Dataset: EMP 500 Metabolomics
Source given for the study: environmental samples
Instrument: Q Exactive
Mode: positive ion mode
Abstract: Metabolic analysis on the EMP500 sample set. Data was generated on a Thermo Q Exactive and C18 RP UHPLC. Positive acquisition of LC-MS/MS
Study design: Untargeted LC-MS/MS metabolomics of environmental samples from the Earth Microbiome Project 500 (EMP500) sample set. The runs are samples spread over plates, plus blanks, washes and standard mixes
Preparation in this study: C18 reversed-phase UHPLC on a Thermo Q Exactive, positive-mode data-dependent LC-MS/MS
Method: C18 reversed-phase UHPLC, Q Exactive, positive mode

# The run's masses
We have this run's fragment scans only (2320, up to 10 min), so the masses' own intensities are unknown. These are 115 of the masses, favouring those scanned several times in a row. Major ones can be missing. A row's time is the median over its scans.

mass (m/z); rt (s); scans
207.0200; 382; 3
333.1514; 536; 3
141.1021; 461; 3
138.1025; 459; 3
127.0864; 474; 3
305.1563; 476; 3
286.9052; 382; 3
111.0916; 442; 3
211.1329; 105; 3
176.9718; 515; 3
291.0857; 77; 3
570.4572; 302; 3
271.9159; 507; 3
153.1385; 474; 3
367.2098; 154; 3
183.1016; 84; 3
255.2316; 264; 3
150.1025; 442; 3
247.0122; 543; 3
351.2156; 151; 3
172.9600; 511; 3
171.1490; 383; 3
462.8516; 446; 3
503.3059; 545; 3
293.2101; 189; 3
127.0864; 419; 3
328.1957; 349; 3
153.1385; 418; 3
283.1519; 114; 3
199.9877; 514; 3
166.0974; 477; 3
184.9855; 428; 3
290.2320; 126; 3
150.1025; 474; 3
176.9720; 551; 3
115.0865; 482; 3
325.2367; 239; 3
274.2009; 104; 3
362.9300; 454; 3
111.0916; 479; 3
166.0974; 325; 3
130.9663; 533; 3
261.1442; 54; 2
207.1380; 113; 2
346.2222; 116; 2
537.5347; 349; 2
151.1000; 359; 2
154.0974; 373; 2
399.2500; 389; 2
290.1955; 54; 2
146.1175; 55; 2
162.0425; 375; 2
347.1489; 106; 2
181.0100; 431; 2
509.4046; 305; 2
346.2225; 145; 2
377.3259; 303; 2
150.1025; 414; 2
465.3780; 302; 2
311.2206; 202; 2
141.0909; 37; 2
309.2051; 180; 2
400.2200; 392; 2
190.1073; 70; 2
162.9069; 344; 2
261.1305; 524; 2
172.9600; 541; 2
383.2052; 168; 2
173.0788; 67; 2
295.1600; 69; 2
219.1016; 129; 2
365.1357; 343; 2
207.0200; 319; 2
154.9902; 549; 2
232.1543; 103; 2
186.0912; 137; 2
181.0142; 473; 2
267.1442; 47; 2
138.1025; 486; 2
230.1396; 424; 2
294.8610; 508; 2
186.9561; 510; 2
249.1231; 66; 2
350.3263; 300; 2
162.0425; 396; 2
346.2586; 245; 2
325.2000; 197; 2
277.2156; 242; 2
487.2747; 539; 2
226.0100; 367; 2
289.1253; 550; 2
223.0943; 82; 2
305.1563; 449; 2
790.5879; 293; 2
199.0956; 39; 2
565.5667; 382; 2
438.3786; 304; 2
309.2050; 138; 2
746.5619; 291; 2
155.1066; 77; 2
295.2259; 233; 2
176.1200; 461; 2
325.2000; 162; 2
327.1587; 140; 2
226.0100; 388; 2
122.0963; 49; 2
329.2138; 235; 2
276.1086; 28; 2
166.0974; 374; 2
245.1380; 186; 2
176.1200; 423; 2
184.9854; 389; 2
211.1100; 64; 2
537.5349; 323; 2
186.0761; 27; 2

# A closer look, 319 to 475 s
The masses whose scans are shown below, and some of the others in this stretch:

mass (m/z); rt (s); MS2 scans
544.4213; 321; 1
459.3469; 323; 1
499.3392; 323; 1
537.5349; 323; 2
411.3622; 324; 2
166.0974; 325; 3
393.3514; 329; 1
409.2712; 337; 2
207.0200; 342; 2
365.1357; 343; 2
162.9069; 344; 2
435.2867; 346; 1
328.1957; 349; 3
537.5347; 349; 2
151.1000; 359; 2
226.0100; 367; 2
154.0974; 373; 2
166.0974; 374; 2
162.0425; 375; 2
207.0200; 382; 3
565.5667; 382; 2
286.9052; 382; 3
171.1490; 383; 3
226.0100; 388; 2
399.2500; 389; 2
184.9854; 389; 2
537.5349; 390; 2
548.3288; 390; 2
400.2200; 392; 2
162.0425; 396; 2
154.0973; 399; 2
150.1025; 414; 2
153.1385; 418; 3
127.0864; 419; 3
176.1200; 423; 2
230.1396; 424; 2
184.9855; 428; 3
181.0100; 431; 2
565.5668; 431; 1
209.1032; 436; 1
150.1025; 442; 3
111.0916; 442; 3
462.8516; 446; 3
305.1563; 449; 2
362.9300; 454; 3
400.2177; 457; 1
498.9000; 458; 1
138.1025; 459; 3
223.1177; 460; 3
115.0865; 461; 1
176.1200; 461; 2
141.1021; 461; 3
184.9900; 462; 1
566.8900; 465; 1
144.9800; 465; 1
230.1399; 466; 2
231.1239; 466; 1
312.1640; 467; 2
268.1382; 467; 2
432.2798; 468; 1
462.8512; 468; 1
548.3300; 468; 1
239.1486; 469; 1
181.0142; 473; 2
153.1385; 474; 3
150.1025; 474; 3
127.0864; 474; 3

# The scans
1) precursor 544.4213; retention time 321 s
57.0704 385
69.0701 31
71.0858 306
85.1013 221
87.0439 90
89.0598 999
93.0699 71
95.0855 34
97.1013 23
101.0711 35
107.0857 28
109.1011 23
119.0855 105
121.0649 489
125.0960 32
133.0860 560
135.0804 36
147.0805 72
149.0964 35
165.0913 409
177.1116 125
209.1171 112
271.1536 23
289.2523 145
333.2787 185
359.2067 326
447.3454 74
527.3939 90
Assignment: Ion C30H58NO7+, likely [M+NH4]+ of C30H54O7; structure open.
Peak assignments: 57.0704: C4H9+; 71.0858: C5H11+; 85.1013: C6H13+; 87.0439: C4H7O2+; 93.0699: C7H9+; 119.0855: C9H11+; 121.0649: C8H9O+; 147.0805: C10H11O+; 165.0913: C10H13O2+; 209.1171: C12H17O3+; 289.2523: C20H33O+; 359.2067: C18H31O7+ loss of C12H27N; 447.3454: C28H47O4+; 527.3939: C30H55O7+ loss of NH3

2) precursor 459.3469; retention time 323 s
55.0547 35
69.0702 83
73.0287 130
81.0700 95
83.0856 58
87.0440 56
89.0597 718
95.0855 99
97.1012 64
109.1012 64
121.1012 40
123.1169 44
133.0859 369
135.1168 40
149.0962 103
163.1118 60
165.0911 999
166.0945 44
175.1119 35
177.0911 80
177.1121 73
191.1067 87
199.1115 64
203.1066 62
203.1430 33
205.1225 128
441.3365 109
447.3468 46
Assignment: Ion C29H47O4+, likely [M+H]+ of C29H46O4; structure open.
Peak assignments: 69.0702: C5H9+; 73.0287: C3H5O2+; 81.0700: C6H9+; 83.0856: C6H11+; 87.0440: C4H7O2+; 95.0855: C7H11+; 97.1012: C7H13+; 109.1012: C8H13+; 123.1169: C9H15+; 149.0962: C10H13O+; 163.1118: C11H15O+; 165.0911: C10H13O2+; 177.0911: C11H13O2+; 191.1067: C12H15O2+; 199.1115: C14H15O+; 203.1066: C13H15O2+; 205.1225: C13H17O2+; 441.3365: C29H45O3+ loss of H2O
Candidates for C29H46O4 [M+H]+, with the chance of each: CC(=CCCC(C)CCCC(C)CCCC1(C)CCc2c(C)c(O)c(C)c(C)c2O1)C(=O)O (in silico) 0.12; Cc1c(C)c2c(c(C=O)c1O)CCC(C)(C(=O)CCC(C)CCCC(C)CCCC(C)C)O2 0.03; none of these 0.85

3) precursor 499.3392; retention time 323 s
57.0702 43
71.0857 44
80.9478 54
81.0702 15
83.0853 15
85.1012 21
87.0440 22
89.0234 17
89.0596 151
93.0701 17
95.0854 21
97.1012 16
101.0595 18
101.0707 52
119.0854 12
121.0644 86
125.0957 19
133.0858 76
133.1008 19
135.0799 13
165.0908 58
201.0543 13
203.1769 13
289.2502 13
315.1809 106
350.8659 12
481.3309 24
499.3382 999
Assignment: Tentative composition C29H48NaO5+. A better scan would help confirm this.
Peak assignments: 57.0702: C4H9+; 71.0857: C5H11+; 81.0702: C6H9+; 83.0853: C6H11+; 85.1012: C6H13+; 87.0440: C4H7O2+; 89.0234: C3H5O3+; 93.0701: C7H9+; 95.0854: C7H11+; 97.1012: C7H13+; 101.0595: C5H9O2+; 119.0854: C9H11+; 121.0644: C8H9O+; 125.0957: C8H13O+; 133.1008: C10H13+; 135.0799: C9H11O+; 165.0908: C10H13O2+; 201.0543: C12H9O3+; 289.2502: C18H34NaO+; 481.3309: C29H46NaO4+ loss of H2O; 499.3382: precursor

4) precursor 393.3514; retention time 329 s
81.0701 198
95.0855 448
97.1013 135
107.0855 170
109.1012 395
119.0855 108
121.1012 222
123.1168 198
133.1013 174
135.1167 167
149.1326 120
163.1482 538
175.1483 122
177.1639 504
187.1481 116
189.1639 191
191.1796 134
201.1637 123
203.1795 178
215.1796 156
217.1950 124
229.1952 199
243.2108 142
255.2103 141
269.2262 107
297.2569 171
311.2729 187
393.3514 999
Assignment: The ion is C29H45+.
Peak assignments: 81.0701: C6H9+; 95.0855: C7H11+; 97.1013: C7H13+; 107.0855: C8H11+; 109.1012: C8H13+; 119.0855: C9H11+; 121.1012: C9H13+; 123.1168: C9H15+; 133.1013: C10H13+; 135.1167: C10H15+; 149.1326: C11H17+; 163.1482: C12H19+; 175.1483: C13H19+; 177.1639: C13H21+; 187.1481: C14H19+; 189.1639: C14H21+; 191.1796: C14H23+; 201.1637: C15H21+ loss of C14H24; 203.1795: C15H23+ loss of C14H22; 215.1796: C16H23+ loss of C13H22; 217.1950: C16H25+ loss of C13H20; 229.1952: C17H25+ loss of C12H20; 243.2108: C18H27+ loss of C11H18; 255.2103: C19H27+ loss of C10H18; 269.2262: C20H29+ loss of C9H16; 297.2569: C22H33+ loss of C7H12; 311.2729: C23H35+ loss of C6H10; 393.3514: precursor

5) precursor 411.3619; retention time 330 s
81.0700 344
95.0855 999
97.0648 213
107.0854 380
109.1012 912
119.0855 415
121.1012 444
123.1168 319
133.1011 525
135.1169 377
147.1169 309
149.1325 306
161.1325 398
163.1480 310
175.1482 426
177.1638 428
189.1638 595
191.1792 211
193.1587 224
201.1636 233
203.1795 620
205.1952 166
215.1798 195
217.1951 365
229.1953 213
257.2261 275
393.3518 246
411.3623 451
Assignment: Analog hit: Beta-Boswellic acid | CC1CCC2(C)CCC3(C)C(=CCC4C5(C)CCC(O)C(C)(C(=O)O)C5CCC43C)C2C1C | [M+H-H2O]+ | delta -27.9949 | -CO. Ion formula C29H47O+. The scaffold is a hypothesis.
Peak assignments: 81.0700: C6H9+; 95.0855: C7H11+; 107.0854: C8H11+; 109.1012: C8H13+; 119.0855: C9H11+; 121.1012: C9H13+; 123.1168: C9H15+; 133.1011: C10H13+; 135.1169: C10H15+; 147.1169: C11H15+; 149.1325: C11H17+; 161.1325: C12H17+; 163.1480: C12H19+; 175.1482: C13H19+; 177.1638: C13H21+; 189.1638: C14H21+; 191.1792: C14H23+; 193.1587: C13H21O+; 201.1636: C15H21+; 203.1795: C15H23+; 205.1952: C15H25+; 215.1798: C16H23+ loss of C13H24O; 217.1951: C16H25+ loss of C13H22O; 411.3623: precursor

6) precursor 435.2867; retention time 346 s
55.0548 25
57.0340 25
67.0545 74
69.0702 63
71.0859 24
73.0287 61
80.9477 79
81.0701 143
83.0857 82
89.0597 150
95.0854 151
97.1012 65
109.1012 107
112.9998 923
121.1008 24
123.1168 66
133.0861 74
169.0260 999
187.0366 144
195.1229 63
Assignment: Ion C22H44O6P+, likely [M+H]+ of C22H43O6P; structure open.
Peak assignments: 67.0545: C5H7+; 69.0702: C5H9+; 73.0287: C3H5O2+; 81.0701: C6H9+; 83.0857: C6H11+; 95.0854: C7H11+; 97.1012: C7H13+; 109.1012: C8H13+; 112.9998: CH6O4P+; 123.1168: C9H15+; 169.0260: C4H10O5P+; 187.0366: C4H12O6P+
Candidates for C22H43O6P [M+H]+, with the chance of each: CCCCCCCCC=CCCCCCCC=COCC(O)COP(=O)(O)OC (in silico) 0.15; none of these 0.85

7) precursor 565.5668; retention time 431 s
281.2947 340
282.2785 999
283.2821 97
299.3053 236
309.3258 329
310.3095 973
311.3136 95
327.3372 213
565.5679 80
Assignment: The ion is C36H73N2O2+. Likely class: Fatty Acyls.
Peak assignments: 281.2947: C18H37N2+; 282.2785: C18H36NO+; 299.3053: C18H39N2O+; 309.3258: C20H41N2+; 310.3095: C20H40NO+; 327.3372: C20H43N2O+; 565.5679: precursor

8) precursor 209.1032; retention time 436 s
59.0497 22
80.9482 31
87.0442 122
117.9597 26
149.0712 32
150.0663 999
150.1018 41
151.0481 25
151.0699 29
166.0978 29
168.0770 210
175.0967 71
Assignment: Tentative composition C9H13N4O2+.
Peak assignments: 87.0442: C4H7O2+ loss of C5H6N4; 150.0663: C7H8N3O+ loss of C2H5NO; 150.1018: C8H12N3+ loss of CHNO2; 168.0770: C7H10N3O2+ loss of C2H3N

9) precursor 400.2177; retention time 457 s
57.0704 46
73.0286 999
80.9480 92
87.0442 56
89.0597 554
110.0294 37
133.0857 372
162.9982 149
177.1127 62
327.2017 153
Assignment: Tentative composition C16H34NO10+. The call may need more than this one scan.
Peak assignments: 57.0704: C4H9+; 73.0286: C3H5O2+; 87.0442: C4H7O2+; 89.0597: C4H9O2+; 133.0857: C6H13O3+; 177.1127: C8H17O4+; 327.2017: C14H31O8+ loss of C2H3NO2

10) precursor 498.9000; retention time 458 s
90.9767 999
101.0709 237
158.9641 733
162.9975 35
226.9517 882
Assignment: Reads as salt cluster ion.

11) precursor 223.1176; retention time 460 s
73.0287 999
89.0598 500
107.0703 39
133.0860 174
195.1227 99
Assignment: [M+H]+ of C9H18O6; best candidate, uncertain: 2-[2-[2-(2-hydroxyethoxy)ethoxy]ethoxy]ethyl formate, O=COCCOCCOCCOCCO.
Peak assignments: 73.0287: C3H5O2+ loss of C6H14O4; 89.0598: C4H9O2+ loss of C5H10O4; 133.0860: C6H13O3+ loss of C3H6O3; 195.1227: C8H19O5+ loss of CO
Candidates for C9H18O6 [M+H]+, with the chance of each: 2-[2-[2-(2-hydroxyethoxy)ethoxy]ethoxy]ethyl formate, O=COCCOCCOCCOCCO 0.54; none of these 0.46

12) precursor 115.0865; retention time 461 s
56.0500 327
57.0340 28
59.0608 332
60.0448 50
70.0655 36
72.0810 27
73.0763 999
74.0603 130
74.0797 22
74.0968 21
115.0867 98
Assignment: Ion C5H11N2O+, likely [M+H]+ of C5H10N2O; structure open.
Peak assignments: 56.0500: C3H6N+ loss of C2H5NO; 59.0608: C2H7N2+ loss of C3H4O; 60.0448: C2H6NO+ loss of C3H5N; 73.0763: C3H9N2+ loss of C2H2O; 74.0603: C3H8NO+ loss of C2H3N; 115.0867: precursor
Candidates for C5H10N2O [M+H]+, with the chance of each: N-(1-aminopropylidene)acetamide, CCC(N)=NC(C)=O 0.10; N-ethanimidoyl-N-methylacetamide, CC(=N)N(C)C(C)=O 0.05; none of these 0.85

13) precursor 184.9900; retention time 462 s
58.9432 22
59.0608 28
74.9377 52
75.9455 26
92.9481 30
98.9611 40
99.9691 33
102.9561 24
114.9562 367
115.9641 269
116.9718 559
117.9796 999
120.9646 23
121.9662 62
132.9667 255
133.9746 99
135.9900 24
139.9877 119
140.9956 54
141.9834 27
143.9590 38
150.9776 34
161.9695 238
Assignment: Reads as inorganic or metal-containing ion.

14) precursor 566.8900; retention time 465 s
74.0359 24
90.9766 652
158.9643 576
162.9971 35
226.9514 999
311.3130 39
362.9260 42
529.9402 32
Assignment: Reads as salt cluster ion.

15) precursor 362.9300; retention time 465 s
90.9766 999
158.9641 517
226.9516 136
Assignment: Reads as salt cluster ion.

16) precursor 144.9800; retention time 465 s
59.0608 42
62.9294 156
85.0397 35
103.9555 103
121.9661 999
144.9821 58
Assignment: Reads as inorganic or metal-containing ion. A better scan would help confirm this.

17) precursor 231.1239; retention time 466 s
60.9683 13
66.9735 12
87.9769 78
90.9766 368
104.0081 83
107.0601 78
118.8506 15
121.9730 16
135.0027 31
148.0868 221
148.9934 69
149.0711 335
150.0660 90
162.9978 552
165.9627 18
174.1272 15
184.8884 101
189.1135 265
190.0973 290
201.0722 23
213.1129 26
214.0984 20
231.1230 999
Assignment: The ion is C12H15N4O+. A better scan would help confirm this.
Peak assignments: 107.0601: C6H7N2+ loss of C6H8N2O; 148.0868: C8H10N3+ loss of C4H5NO; 149.0711: C8H9N2O+ loss of C4H6N2; 150.0660: C7H8N3O+ loss of C5H7N; 189.1135: C10H13N4+ loss of C2H2O; 190.0973: C10H12N3O+ loss of C2H3N; 213.1129: C12H13N4+ loss of H2O; 231.1230: precursor

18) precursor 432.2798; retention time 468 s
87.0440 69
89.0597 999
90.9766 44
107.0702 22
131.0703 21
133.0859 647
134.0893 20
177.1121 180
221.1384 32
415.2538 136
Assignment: Likely Nonaethylene glycol, OCCOCCOCCOCCOCCOCCOCCOCCOCCO (C18H38O10, [M+NH4]+).
Peak assignments: 87.0440: C4H7O2+; 89.0597: C4H9O2+ (piece *CCOCCO); 133.0859: C6H13O3+ (piece *CCOCCOCCO); 177.1121: C8H17O4+ (piece *CCOCCOCCOCCO); 415.2538: C18H39O10+ loss of NH3
Candidates for C18H38O10 [M+NH4]+, with the chance of each: Nonaethylene glycol, OCCOCCOCCOCCOCCOCCOCCOCCOCCO 0.88; none of these 0.12

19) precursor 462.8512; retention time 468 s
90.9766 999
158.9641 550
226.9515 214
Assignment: Likely salt cluster ion: C4H8O10Cl2Na6K+.

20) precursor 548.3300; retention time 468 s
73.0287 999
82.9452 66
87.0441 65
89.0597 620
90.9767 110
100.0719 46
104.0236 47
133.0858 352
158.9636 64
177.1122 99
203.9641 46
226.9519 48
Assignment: Ion C23H50NO13+, likely [M+NH4]+ of C23H46O13; structure open. Likely class: Carboxylic acids and derivatives.
Peak assignments: 73.0287: C3H5O2+; 87.0441: C4H7O2+; 89.0597: C4H9O2+; 133.0858: C6H13O3+; 177.1122: C8H17O4+
Candidates for C23H46O13 [M+NH4]+, with the chance of each: O=COCCOCCOCCOCCOCCOCCOCCOCCOCCOCCOCCO (in silico) 0.20; none of these 0.80

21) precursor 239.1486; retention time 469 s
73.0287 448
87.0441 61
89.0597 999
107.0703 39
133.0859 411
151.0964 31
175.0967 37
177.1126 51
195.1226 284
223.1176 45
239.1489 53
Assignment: Likely pentaethylene glycol, OCCOCCOCCOCCOCCO (C10H22O6, [M+H]+).
Peak assignments: 73.0287: C3H5O2+; 87.0441: C4H7O2+; 89.0597: C4H9O2+ (piece *CCOCCO); 133.0859: C6H13O3+ (piece *CCOCCOCCO); 177.1126: C8H17O4+ (piece *CCOCCOCCOCCO); 195.1226: C8H19O5+ loss of C2H4O; 223.1176: C9H19O6+ loss of CH4; 239.1489: precursor
Candidates for C10H22O6 [M+H]+, with the chance of each: pentaethylene glycol, OCCOCCOCCOCCOCCO 0.88; none of these 0.12

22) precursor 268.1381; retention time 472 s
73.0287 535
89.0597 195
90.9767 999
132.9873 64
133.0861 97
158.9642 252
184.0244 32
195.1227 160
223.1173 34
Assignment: Fragments with one fitting formula: 133.0861 C6H13O3+, 89.0597 C4H9O2+, 73.0287 C3H5O2+. Commonly read as 89.0597 (polyethylene glycol unit), though other structures fit.

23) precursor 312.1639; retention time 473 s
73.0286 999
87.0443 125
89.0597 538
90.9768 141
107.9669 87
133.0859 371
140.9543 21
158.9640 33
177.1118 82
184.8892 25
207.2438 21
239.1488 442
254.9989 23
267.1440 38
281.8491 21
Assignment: Ion C12H26NO8+, likely [M+NH4]+ of C12H22O8; structure open. Likely class: Carboxylic acids and derivatives.
Peak assignments: 73.0286: C3H5O2+; 87.0443: C4H7O2+; 89.0597: C4H9O2+; 133.0859: C6H13O3+ loss of C6H13NO5; 177.1118: C8H17O4+ loss of C4H9NO4; 239.1488: C10H23O6+ loss of C2H3NO2
Candidates for C12H22O8 [M+NH4]+, with the chance of each: O=COCCOCCOCCOCCOCCOC=O (in silico) 0.18; none of these 0.82

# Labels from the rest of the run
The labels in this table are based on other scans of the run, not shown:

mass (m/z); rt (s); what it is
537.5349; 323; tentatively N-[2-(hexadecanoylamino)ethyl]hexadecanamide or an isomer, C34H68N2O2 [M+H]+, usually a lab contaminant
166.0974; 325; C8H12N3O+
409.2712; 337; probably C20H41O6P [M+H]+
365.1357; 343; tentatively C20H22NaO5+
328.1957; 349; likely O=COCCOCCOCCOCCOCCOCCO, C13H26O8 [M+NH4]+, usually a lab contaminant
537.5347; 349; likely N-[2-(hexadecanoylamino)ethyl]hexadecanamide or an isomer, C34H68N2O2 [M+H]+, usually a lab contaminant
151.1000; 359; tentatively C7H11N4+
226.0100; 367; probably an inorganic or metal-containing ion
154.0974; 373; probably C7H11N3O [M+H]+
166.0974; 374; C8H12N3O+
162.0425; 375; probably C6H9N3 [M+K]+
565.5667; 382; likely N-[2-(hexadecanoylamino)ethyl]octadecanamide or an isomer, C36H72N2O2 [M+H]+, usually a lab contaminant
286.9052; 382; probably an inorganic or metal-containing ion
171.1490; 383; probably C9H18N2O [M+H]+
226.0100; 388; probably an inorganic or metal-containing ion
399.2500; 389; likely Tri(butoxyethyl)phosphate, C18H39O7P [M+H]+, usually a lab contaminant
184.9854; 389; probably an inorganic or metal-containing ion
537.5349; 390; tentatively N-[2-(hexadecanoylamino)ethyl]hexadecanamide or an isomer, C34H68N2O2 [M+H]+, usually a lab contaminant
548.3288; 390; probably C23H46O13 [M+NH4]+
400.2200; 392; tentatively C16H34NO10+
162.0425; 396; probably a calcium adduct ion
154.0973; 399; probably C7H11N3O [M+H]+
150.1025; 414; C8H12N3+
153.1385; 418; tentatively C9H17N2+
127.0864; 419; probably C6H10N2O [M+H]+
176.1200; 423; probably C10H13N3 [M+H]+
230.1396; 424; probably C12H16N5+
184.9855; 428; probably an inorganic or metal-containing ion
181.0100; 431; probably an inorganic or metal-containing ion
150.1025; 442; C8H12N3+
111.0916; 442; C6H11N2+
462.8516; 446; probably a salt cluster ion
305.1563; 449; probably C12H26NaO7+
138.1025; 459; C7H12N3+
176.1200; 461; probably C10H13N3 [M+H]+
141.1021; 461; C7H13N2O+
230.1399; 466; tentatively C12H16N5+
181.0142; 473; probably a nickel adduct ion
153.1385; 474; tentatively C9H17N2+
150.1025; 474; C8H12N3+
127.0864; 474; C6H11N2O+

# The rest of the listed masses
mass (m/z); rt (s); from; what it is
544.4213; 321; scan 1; probably C30H54O7 [M+NH4]+
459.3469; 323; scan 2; probably C29H46O4 [M+H]+
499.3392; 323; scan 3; tentatively C29H48NaO5+
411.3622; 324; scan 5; C29H47O+
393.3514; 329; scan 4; C29H45+
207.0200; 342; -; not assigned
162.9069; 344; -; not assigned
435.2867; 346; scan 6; probably C22H43O6P [M+H]+
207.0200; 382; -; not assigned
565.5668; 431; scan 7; C36H73N2O2+
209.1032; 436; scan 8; tentatively C9H13N4O2+
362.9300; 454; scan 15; probably a salt cluster ion
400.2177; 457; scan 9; tentatively C16H34NO10+
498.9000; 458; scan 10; probably a salt cluster ion
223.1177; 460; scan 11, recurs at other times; tentatively 2-[2-[2-(2-hydroxyethoxy)ethoxy]ethoxy]ethyl formate, C9H18O6 [M+H]+, usually a lab contaminant (perhaps background, or a peak's tail)
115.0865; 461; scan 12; probably C5H10N2O [M+H]+
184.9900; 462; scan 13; probably an inorganic or metal-containing ion
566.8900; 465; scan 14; probably a salt cluster ion
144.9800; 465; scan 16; probably an inorganic or metal-containing ion
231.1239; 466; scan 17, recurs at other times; probably C12H15N4O+ (perhaps background, or a peak's tail)
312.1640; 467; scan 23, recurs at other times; probably C12H22O8 [M+NH4]+ (perhaps background, or a peak's tail)
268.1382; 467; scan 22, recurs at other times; not assigned (perhaps background, or a peak's tail)
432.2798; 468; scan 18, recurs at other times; likely Nonaethylene glycol, C18H38O10 [M+NH4]+, usually a lab contaminant (perhaps background, or a peak's tail)
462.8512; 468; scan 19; probably a salt cluster ion
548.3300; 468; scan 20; probably C23H46O13 [M+NH4]+
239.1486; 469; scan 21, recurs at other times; likely pentaethylene glycol, C10H22O6 [M+H]+, usually a lab contaminant (perhaps background, or a peak's tail)